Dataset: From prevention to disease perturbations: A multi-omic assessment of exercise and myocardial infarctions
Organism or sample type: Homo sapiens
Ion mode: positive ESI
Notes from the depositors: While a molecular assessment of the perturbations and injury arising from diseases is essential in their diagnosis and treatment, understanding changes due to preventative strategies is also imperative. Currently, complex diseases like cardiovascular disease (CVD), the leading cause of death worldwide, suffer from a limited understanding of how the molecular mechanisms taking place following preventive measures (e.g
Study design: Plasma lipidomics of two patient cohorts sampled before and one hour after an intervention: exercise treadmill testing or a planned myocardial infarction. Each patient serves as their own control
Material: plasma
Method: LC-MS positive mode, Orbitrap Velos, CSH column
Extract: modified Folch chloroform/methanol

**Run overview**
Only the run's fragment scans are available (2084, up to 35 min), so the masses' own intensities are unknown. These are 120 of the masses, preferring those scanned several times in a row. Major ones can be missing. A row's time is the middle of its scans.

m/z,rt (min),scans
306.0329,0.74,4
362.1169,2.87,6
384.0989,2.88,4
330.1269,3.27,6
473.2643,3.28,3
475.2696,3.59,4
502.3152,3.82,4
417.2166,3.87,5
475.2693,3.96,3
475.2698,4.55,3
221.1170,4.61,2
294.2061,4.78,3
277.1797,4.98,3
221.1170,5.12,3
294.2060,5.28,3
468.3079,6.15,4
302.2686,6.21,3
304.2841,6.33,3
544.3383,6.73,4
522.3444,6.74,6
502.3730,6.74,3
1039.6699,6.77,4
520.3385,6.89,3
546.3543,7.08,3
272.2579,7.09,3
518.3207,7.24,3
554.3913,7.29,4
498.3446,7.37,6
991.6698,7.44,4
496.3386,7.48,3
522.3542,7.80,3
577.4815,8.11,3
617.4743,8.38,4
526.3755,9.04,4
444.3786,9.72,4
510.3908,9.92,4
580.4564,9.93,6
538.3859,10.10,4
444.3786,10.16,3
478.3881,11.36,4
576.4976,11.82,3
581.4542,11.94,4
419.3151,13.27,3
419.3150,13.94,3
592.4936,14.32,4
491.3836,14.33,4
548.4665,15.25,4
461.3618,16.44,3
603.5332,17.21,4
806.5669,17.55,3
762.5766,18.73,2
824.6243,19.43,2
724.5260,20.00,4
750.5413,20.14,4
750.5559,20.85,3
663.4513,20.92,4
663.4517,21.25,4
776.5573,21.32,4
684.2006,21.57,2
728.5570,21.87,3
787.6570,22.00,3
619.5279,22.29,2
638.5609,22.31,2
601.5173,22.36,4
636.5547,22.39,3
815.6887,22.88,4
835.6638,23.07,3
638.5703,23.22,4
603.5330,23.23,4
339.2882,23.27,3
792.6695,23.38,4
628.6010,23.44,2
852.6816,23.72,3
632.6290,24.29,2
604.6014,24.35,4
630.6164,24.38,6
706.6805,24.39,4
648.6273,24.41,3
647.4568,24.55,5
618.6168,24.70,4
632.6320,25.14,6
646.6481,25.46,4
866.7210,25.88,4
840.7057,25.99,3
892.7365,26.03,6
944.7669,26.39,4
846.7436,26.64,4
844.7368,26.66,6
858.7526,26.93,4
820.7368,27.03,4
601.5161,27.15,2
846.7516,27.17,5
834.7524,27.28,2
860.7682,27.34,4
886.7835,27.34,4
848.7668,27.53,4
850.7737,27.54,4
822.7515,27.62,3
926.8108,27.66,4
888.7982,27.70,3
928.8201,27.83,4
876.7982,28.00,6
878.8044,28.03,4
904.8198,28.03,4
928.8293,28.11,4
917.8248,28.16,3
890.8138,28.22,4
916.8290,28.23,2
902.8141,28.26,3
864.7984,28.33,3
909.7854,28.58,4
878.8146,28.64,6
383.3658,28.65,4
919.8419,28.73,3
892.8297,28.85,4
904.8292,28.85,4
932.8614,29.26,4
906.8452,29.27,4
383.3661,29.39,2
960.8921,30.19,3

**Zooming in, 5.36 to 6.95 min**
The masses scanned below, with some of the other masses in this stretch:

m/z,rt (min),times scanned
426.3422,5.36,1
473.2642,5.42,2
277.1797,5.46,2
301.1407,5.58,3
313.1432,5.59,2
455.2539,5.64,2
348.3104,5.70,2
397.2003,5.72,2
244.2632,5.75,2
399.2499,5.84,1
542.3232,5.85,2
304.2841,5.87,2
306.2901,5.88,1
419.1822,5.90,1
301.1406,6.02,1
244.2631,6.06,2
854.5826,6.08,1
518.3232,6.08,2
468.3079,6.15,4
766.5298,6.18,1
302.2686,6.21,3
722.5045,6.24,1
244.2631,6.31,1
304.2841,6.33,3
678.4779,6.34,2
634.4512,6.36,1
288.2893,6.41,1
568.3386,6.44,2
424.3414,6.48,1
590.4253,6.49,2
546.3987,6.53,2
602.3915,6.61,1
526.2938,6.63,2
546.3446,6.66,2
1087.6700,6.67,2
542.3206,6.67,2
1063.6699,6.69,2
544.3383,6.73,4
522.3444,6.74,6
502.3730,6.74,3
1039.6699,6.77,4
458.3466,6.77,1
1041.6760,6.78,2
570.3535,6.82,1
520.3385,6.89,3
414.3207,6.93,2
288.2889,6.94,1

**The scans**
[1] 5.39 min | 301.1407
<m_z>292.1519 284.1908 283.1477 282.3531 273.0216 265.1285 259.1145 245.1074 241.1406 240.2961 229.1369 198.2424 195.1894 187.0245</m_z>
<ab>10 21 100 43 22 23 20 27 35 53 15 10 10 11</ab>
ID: Ion formula probably C16H22NaO4+. This scan alone may not settle the call.

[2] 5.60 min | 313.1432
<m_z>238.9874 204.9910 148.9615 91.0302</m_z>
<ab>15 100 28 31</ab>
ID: The ion is C19H21O4+. This scan alone may not settle the call. Some main peaks are unassigned, so the spectrum may be mixed.

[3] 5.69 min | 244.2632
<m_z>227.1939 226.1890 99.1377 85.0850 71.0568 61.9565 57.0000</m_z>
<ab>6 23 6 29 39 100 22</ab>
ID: Ion formula probably C15H34NO+. Some main peaks are unassigned, so the spectrum may be mixed.

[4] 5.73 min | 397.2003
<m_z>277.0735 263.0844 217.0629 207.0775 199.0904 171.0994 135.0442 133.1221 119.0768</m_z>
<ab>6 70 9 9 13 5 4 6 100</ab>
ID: The ion is C24H29O5+. This scan alone may not settle the call. Some main peaks are unassigned, so the spectrum may be mixed.

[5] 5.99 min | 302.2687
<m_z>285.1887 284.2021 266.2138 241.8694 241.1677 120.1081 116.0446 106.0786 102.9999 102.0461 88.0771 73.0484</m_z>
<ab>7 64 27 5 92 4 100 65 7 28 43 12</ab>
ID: Ion formula probably C17H36NO3+. This scan alone may not settle the call. Some main peaks are unassigned, so the spectrum may be mixed.

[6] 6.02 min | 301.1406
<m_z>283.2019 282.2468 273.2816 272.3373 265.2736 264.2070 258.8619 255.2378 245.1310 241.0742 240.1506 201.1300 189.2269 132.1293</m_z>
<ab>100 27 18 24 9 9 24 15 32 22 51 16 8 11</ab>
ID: Ion formula probably C16H22NaO4+. This scan alone may not settle the call.

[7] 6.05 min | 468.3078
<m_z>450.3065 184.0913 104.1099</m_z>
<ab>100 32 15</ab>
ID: The ion is C22H47NO7P+. This scan alone may not settle the call. Some main peaks are unassigned, so the spectrum may be mixed.

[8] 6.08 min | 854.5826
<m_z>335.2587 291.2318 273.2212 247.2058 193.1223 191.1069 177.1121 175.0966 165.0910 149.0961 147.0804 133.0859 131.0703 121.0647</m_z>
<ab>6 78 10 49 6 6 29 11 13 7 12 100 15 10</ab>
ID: Tentatively CCCCCCCCCc1ccc(OCCOCCOCCOCCOCCOCCOCCOCCOCCOCCOCCOCCOCCOCCO)cc1 or a related isomer (C43H80O15, [M+NH4]+).
Peak formulas, by exact mass: m/z 121.0647 C8H9O+; m/z 131.0703 C6H11O3+; m/z 133.0859 C6H13O3+; m/z 147.0804 C10H11O+; m/z 149.0961 C10H13O+; m/z 165.0910 C10H13O2+; m/z 175.0966 C8H15O4+; m/z 177.1121 C8H17O4+; m/z 191.1069 C12H15O2+; m/z 193.1223 C12H17O2+; m/z 247.2058 C17H27O+; m/z 273.2212 C19H29O+; m/z 291.2318 C19H31O2+; m/z 335.2587 C21H35O3+
Structure candidates for C43H80O15 [M+NH4]+, most likely first: CCCCCCCCCc1ccc(OCCOCCOCCOCCOCCOCCOCCOCCOCCOCCOCCOCCOCCOCCO)cc1, p=0.23; CCC(C)CCC(CC)c1ccc(OCCOCCOCCOCCOCCOCCOCCOCCOCCOCCOCCOCCOCCOCCO)cc1, p=0.04; CCCCCCC(C)(C)c1ccc(OCCOCCOCCOCCOCCOCCOCCOCCOCCOCCOCCOCCOCCOCCO)cc1, p=0.03; other, p=0.70

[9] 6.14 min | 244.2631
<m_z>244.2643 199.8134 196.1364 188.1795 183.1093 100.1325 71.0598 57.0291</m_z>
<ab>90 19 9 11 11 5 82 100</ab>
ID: Ion formula probably C15H34NO+. This scan alone may not settle the call. Some main peaks are unassigned, so the spectrum may be mixed.

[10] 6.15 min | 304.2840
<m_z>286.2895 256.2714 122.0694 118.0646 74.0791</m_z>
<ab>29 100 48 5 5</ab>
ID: Ion formula probably C17H38NO3+. This scan alone may not settle the call. Some main peaks are unassigned, so the spectrum may be mixed.

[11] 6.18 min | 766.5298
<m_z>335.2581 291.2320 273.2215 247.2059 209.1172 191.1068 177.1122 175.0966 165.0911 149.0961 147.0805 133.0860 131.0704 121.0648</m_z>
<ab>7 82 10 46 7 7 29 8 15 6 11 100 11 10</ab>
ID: Tentatively CCCCCCCCCc1ccc(OCCOCCOCCOCCOCCOCCOCCOCCOCCOCCOCCOCCO)cc1 or a related isomer (C39H72O13, [M+NH4]+).
Peak formulas, by exact mass: m/z 121.0648 C8H9O+; m/z 131.0704 C6H11O3+; m/z 133.0860 C6H13O3+; m/z 147.0805 C10H11O+; m/z 149.0961 C10H13O+; m/z 165.0911 C10H13O2+; m/z 175.0966 C8H15O4+; m/z 177.1122 C8H17O4+; m/z 191.1068 C12H15O2+; m/z 209.1172 C12H17O3+; m/z 247.2059 C17H27O+; m/z 273.2215 C19H29O+; m/z 291.2320 C19H31O2+; m/z 335.2581 C21H35O3+
Structure candidates for C39H72O13 [M+NH4]+, most likely first: CCCCCCCCCc1ccc(OCCOCCOCCOCCOCCOCCOCCOCCOCCOCCOCCOCCO)cc1, p=0.36; CCC(C)CCC(CC)c1ccc(OCCOCCOCCOCCOCCOCCOCCOCCOCCOCCOCCOCCO)cc1, p=0.04; CCCCCCC(C)(C)c1ccc(OCCOCCOCCOCCOCCOCCOCCOCCOCCOCCOCCOCCO)cc1, p=0.03; other, p=0.57

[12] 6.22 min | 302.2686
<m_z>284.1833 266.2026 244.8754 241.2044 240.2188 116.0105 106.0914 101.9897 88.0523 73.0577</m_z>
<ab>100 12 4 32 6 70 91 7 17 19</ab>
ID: The ion is C17H36NO3+. This scan alone may not settle the call. Some main peaks are unassigned, so the spectrum may be mixed.

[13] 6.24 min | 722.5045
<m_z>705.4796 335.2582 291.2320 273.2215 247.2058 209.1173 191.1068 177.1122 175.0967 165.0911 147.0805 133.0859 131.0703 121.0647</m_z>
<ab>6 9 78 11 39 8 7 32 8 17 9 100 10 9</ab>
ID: Tentatively CCCCCCCCCc1ccc(OCCOCCOCCOCCOCCOCCOCCOCCOCCOCCOCCO)cc1 or a related isomer (C37H68O12, [M+NH4]+). Likely class: Phenol ethers.
Peak formulas, by exact mass: m/z 121.0647 C8H9O+; m/z 131.0703 C6H11O3+; m/z 133.0859 C6H13O3+; m/z 147.0805 C10H11O+; m/z 165.0911 C10H13O2+; m/z 175.0967 C8H15O4+; m/z 177.1122 C8H17O4+; m/z 191.1068 C12H15O2+; m/z 209.1173 C12H17O3+; m/z 247.2058 C17H27O+; m/z 273.2215 C19H29O+; m/z 291.2320 C19H31O2+; m/z 335.2582 C21H35O3+; m/z 705.4796 C37H69O12+ (NH3 lost)
Structure candidates for C37H68O12 [M+NH4]+, most likely first: CCCCCCCCCc1ccc(OCCOCCOCCOCCOCCOCCOCCOCCOCCOCCOCCO)cc1, p=0.39; CCCCCCC(C)(C)c1ccc(OCCOCCOCCOCCOCCOCCOCCOCCOCCOCCOCCO)cc1, p=0.05; CCC(C)CCC(CC)c1ccc(OCCOCCOCCOCCOCCOCCOCCOCCOCCOCCOCCO)cc1, p=0.05; CCCCCC(C)(CC)c1ccc(OCCOCCOCCOCCOCCOCCOCCOCCOCCOCCOCCO)cc1, p=0.04; other, p=0.47

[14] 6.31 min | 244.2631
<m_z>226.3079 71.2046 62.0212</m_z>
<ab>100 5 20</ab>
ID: The ion is C15H34NO+. This scan alone may not settle the call. Some main peaks are unassigned, so the spectrum may be mixed.

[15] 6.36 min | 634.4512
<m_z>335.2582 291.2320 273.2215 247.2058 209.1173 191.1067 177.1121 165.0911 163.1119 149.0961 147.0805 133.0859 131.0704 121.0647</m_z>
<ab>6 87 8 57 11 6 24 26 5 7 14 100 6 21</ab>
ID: [M+NH4]+ of C33H60O10; best candidate, uncertain: Nonoxynol-9, CCCCCCCCCc1ccc(OCCOCCOCCOCCOCCOCCOCCOCCOCCO)cc1.
Peak formulas, by exact mass: m/z 121.0647 C8H9O+; m/z 131.0704 C6H11O3+; m/z 133.0859 C6H13O3+; m/z 147.0805 C10H11O+; m/z 149.0961 C10H13O+; m/z 163.1119 C11H15O+; m/z 165.0911 C10H13O2+; m/z 177.1121 C8H17O4+; m/z 191.1067 C12H15O2+; m/z 209.1173 C12H17O3+; m/z 247.2058 C17H27O+; m/z 273.2215 C19H29O+; m/z 291.2320 C19H31O2+; m/z 335.2582 C21H35O3+
Structure candidates for C33H60O10 [M+NH4]+, most likely first: Nonoxynol-9, CCCCCCCCCc1ccc(OCCOCCOCCOCCOCCOCCOCCOCCOCCO)cc1, p=0.52; CCC(C)CCC(CC)c1ccc(OCCOCCOCCOCCOCCOCCOCCOCCOCCO)cc1, p=0.07; CCC(C)CC(C)(CC)c1ccc(OCCOCCOCCOCCOCCOCCOCCOCCOCCO)cc1, p=0.06; CCCCCCC(C)(C)c1ccc(OCCOCCOCCOCCOCCOCCOCCOCCOCCO)cc1, p=0.05; other, p=0.30

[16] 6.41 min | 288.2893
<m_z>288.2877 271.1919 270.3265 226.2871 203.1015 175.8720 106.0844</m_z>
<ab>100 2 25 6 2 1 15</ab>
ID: Ion formula probably C17H38NO2+.

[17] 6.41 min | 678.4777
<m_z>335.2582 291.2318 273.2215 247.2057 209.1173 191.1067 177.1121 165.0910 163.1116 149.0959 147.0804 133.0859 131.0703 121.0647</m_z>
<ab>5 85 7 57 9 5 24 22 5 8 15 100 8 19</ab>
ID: Tentatively CCCCCCCCCc1ccc(OCCOCCOCCOCCOCCOCCOCCOCCOCCOCCO)cc1 or a related isomer (C35H64O11, [M+NH4]+). Likely class: Phenol ethers.
Peak formulas, by exact mass: m/z 121.0647 C8H9O+; m/z 131.0703 C6H11O3+; m/z 133.0859 C6H13O3+; m/z 147.0804 C10H11O+; m/z 149.0959 C10H13O+; m/z 163.1116 C11H15O+; m/z 165.0910 C10H13O2+; m/z 177.1121 C8H17O4+; m/z 191.1067 C12H15O2+; m/z 209.1173 C12H17O3+; m/z 247.2057 C17H27O+; m/z 273.2215 C19H29O+; m/z 291.2318 C19H31O2+; m/z 335.2582 C21H35O3+
Structure candidates for C35H64O11 [M+NH4]+, most likely first: CCCCCCCCCc1ccc(OCCOCCOCCOCCOCCOCCOCCOCCOCCOCCO)cc1, p=0.34; CC(C)CC(C)CC(C)c1ccc(OCCOCCOCCOCCOCCOCCOCCOCCOCCOCCO)cc1, p=0.06; CCC(C)CCC(CC)c1ccc(OCCOCCOCCOCCOCCOCCOCCOCCOCCOCCO)cc1, p=0.06; CCCCCCC(C)(C)c1ccc(OCCOCCOCCOCCOCCOCCOCCOCCOCCOCCO)cc1, p=0.04; CC(C)CCCCCCc1ccc(OCCOCCOCCOCCOCCOCCOCCOCCOCCOCCO)cc1, p=0.03; other, p=0.47

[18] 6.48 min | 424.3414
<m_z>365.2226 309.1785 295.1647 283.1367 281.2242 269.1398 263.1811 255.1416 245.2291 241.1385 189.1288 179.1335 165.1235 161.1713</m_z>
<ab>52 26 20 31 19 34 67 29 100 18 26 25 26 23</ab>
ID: Ion formula probably C25H46NO4+. This scan alone may not settle the call. Some main peaks are unassigned, so the spectrum may be mixed.

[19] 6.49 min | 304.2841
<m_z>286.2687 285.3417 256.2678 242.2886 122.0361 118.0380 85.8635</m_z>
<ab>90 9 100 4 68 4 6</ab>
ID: Ion formula probably C17H38NO3+. Some main peaks are unassigned, so the spectrum may be mixed.

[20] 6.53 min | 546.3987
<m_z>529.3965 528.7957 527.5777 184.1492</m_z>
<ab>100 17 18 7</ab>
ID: The ion is C29H56NO8+. This scan alone may not settle the call.

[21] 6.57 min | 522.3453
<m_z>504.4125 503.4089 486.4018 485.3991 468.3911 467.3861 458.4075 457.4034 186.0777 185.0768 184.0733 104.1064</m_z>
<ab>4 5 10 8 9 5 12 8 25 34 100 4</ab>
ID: Tentatively the lipid LPC 18:2 (C26H50NO7P, [M+H]+). The selected precursor is its M+2 isotope peak.

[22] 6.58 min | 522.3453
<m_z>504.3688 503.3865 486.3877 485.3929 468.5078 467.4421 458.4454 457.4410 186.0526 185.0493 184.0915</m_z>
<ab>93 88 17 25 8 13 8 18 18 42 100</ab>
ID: Ion formula probably C26H51NO7P+. The selected precursor is its M+2 isotope peak.

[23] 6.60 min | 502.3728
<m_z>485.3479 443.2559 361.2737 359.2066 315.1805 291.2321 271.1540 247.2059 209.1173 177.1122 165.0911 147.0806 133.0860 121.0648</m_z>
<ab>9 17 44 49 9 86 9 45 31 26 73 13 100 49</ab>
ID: Tentatively CCCCCCCCCc1ccc(OCCOCCOCCOCCOCCOCCO)cc1 or a related isomer (C27H48O7, [M+NH4]+). Likely class: Benzene and substituted derivatives.
Peak formulas, by exact mass: m/z 121.0648 C8H9O+; m/z 147.0806 C10H11O+; m/z 165.0911 C10H13O2+; m/z 209.1173 C12H17O3+; m/z 247.2059 C17H27O+; m/z 271.1540 C14H23O5+; m/z 315.1805 C16H27O6+; m/z 359.2066 C18H31O7+; m/z 485.3479 C27H49O7+ (NH3 lost)
Structure candidates for C27H48O7 [M+NH4]+, most likely first: CCCCCCCCCc1ccc(OCCOCCOCCOCCOCCOCCO)cc1, p=0.37; CCCCCCC(C)(C)c1ccc(OCCOCCOCCOCCOCCOCCO)cc1, p=0.29; CCC(C)CCC(CC)c1ccc(OCCOCCOCCOCCOCCOCCO)cc1, p=0.04; other, p=0.30

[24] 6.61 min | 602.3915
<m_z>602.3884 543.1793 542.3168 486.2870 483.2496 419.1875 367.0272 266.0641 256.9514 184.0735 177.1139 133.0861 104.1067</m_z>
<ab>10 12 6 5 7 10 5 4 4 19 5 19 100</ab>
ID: By mass alone: 133.0861 C6H13O3+, 104.1067 C5H14NO+. No formula scored well. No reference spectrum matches.

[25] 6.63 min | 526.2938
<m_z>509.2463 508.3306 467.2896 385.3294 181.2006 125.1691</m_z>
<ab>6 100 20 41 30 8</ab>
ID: The ion is C27H45NO7P+. This scan alone may not settle the call.

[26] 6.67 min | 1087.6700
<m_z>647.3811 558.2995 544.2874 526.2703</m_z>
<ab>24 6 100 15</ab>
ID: The ion is C56H101N2O14P2+. This scan alone may not settle the call. Some main peaks are unassigned, so the spectrum may be mixed.

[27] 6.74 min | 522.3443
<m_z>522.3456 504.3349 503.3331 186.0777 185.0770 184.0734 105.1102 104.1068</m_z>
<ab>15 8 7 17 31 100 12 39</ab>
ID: Tentatively the lipid LPC 18:2 (C26H50NO7P, [M+H]+). The selected precursor is its M+2 isotope peak.

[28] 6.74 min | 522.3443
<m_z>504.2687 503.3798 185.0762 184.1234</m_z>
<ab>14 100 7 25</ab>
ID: Ion formula probably C26H51NO7P+. The selected precursor is its M+2 isotope peak.

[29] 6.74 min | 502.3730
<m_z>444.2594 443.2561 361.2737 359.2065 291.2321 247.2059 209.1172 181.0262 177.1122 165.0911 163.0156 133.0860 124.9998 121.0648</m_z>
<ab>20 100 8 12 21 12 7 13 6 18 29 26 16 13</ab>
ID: Ion formula probably C27H52NO7+.

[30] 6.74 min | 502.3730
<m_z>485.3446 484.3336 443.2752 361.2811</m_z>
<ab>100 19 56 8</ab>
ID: Ion C27H52NO7+, likely [M+NH4]+ of C27H48O7; structure open. This scan alone may not settle the call.
Peak formulas, by exact mass: m/z 485.3446 C27H49O7+ (NH3 lost)
Structure candidates for C27H48O7 [M+NH4]+, most likely first: CCCCCCCCCc1ccc(OCCOCCOCCOCCOCCOCCO)cc1, p=0.37; other, p=0.63

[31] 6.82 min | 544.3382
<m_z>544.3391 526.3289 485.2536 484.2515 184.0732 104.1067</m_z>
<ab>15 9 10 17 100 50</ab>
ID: Likely the lipid LPC 20:4 (C28H50NO7P, [M+H]+).
Peak formulas, by exact mass: m/z 104.1067 C5H14NO+; m/z 184.0732 C5H15NO4P+; m/z 526.3289 C28H49NO6P+ (H2O lost); m/z 544.3391 C28H51NO7P+ precursor

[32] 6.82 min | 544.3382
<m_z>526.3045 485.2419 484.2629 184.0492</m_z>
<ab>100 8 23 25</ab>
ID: Ion formula probably C28H51NO7P+. This scan alone may not settle the call.
Peak formulas, by exact mass: m/z 526.3045 C28H47O7P+•

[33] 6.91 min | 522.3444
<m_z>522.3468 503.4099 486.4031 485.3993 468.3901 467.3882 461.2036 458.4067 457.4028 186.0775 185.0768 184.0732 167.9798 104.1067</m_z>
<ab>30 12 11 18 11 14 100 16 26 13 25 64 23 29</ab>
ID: By mass alone: 104.1067 C5H14NO+. No formula scored well. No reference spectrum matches.

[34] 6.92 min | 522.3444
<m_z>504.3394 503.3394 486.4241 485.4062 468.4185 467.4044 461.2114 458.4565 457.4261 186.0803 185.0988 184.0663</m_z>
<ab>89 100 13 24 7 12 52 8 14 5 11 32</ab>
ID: Ion formula probably C26H51NO7P+. The selected precursor is its M+2 isotope peak.

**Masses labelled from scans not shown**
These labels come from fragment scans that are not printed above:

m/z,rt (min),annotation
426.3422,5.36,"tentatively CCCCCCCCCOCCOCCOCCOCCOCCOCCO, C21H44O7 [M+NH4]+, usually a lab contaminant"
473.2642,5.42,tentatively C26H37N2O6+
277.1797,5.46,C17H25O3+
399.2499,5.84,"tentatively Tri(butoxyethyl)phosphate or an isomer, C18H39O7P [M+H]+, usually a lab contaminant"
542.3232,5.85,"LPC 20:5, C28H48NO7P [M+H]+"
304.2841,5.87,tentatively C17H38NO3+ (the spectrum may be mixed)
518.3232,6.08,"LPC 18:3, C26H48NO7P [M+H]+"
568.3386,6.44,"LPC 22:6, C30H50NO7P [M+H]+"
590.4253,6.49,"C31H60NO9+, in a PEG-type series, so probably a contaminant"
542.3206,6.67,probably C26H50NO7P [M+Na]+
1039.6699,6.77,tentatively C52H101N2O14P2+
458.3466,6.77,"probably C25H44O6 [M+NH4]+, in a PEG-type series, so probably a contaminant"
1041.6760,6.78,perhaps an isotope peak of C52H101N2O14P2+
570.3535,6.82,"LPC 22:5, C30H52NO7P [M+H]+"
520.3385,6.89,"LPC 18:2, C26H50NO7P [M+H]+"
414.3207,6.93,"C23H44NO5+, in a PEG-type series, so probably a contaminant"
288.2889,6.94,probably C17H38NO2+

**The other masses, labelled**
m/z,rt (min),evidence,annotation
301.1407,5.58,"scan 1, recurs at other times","tentatively C16H22NaO4+ (perhaps background, or a peak's tail)"
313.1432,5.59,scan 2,probably C19H21O4+ (the spectrum may be mixed)
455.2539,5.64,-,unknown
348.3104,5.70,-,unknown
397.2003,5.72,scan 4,probably C24H29O5+ (the spectrum may be mixed)
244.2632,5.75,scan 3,tentatively C15H34NO+ (the spectrum may be mixed)
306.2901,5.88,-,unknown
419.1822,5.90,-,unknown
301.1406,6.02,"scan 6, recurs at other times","tentatively C16H22NaO4+ (perhaps background, or a peak's tail)"
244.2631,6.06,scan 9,tentatively C15H34NO+ (the spectrum may be mixed)
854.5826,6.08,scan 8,"tentatively CCCCCCCCCc1ccc(OCCOCCOCCOCCOCCOCCOCCOCCOCCOCCOCCOCCOCCOCCO)cc1 or an isomer, C43H80O15 [M+NH4]+, usually a lab contaminant"
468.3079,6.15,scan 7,probably C22H47NO7P+ (the spectrum may be mixed)
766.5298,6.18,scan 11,"tentatively CCCCCCCCCc1ccc(OCCOCCOCCOCCOCCOCCOCCOCCOCCOCCOCCOCCO)cc1 or an isomer, C39H72O13 [M+NH4]+, usually a lab contaminant"
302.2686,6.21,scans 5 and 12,tentatively C17H36NO3+ (the spectrum may be mixed)
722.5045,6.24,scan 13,"tentatively CCCCCCCCCc1ccc(OCCOCCOCCOCCOCCOCCOCCOCCOCCOCCOCCO)cc1 or an isomer, C37H68O12 [M+NH4]+, usually a lab contaminant"
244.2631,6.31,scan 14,probably C15H34NO+ (the spectrum may be mixed)
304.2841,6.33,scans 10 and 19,tentatively C17H38NO3+ (the spectrum may be mixed)
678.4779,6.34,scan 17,"tentatively CCCCCCCCCc1ccc(OCCOCCOCCOCCOCCOCCOCCOCCOCCOCCO)cc1 or an isomer, C35H64O11 [M+NH4]+, usually a lab contaminant"
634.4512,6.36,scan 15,"tentatively Nonoxynol-9, C33H60O10 [M+NH4]+, usually a lab contaminant"
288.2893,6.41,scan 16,tentatively C17H38NO2+
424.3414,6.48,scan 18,tentatively C25H46NO4+ (the spectrum may be mixed)
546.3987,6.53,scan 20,"probably C29H56NO8+, in a PEG-type series, so probably a contaminant"
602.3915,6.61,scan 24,unknown
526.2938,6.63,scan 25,probably C27H45NO7P+
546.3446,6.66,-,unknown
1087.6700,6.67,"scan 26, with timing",probably [2M+H]+ of the molecule that gives 544.3383 (likely LPC 20:4)
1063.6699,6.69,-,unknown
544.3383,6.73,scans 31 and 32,"likely LPC 20:4, C28H50NO7P [M+H]+"
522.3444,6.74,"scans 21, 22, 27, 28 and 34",perhaps an isotope peak of C26H51NO7P+
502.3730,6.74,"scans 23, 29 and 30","tentatively CCCCCCCCCc1ccc(OCCOCCOCCOCCOCCOCCO)cc1 or an isomer, C27H48O7 [M+NH4]+, usually a lab contaminant"

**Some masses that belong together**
- At 6.73 min, 2 masses probably come from one molecule, likely LPC 20:4 (C28H50NO7P): 544.3383 [M+H]+ and 1087.6700 [2M+H]+.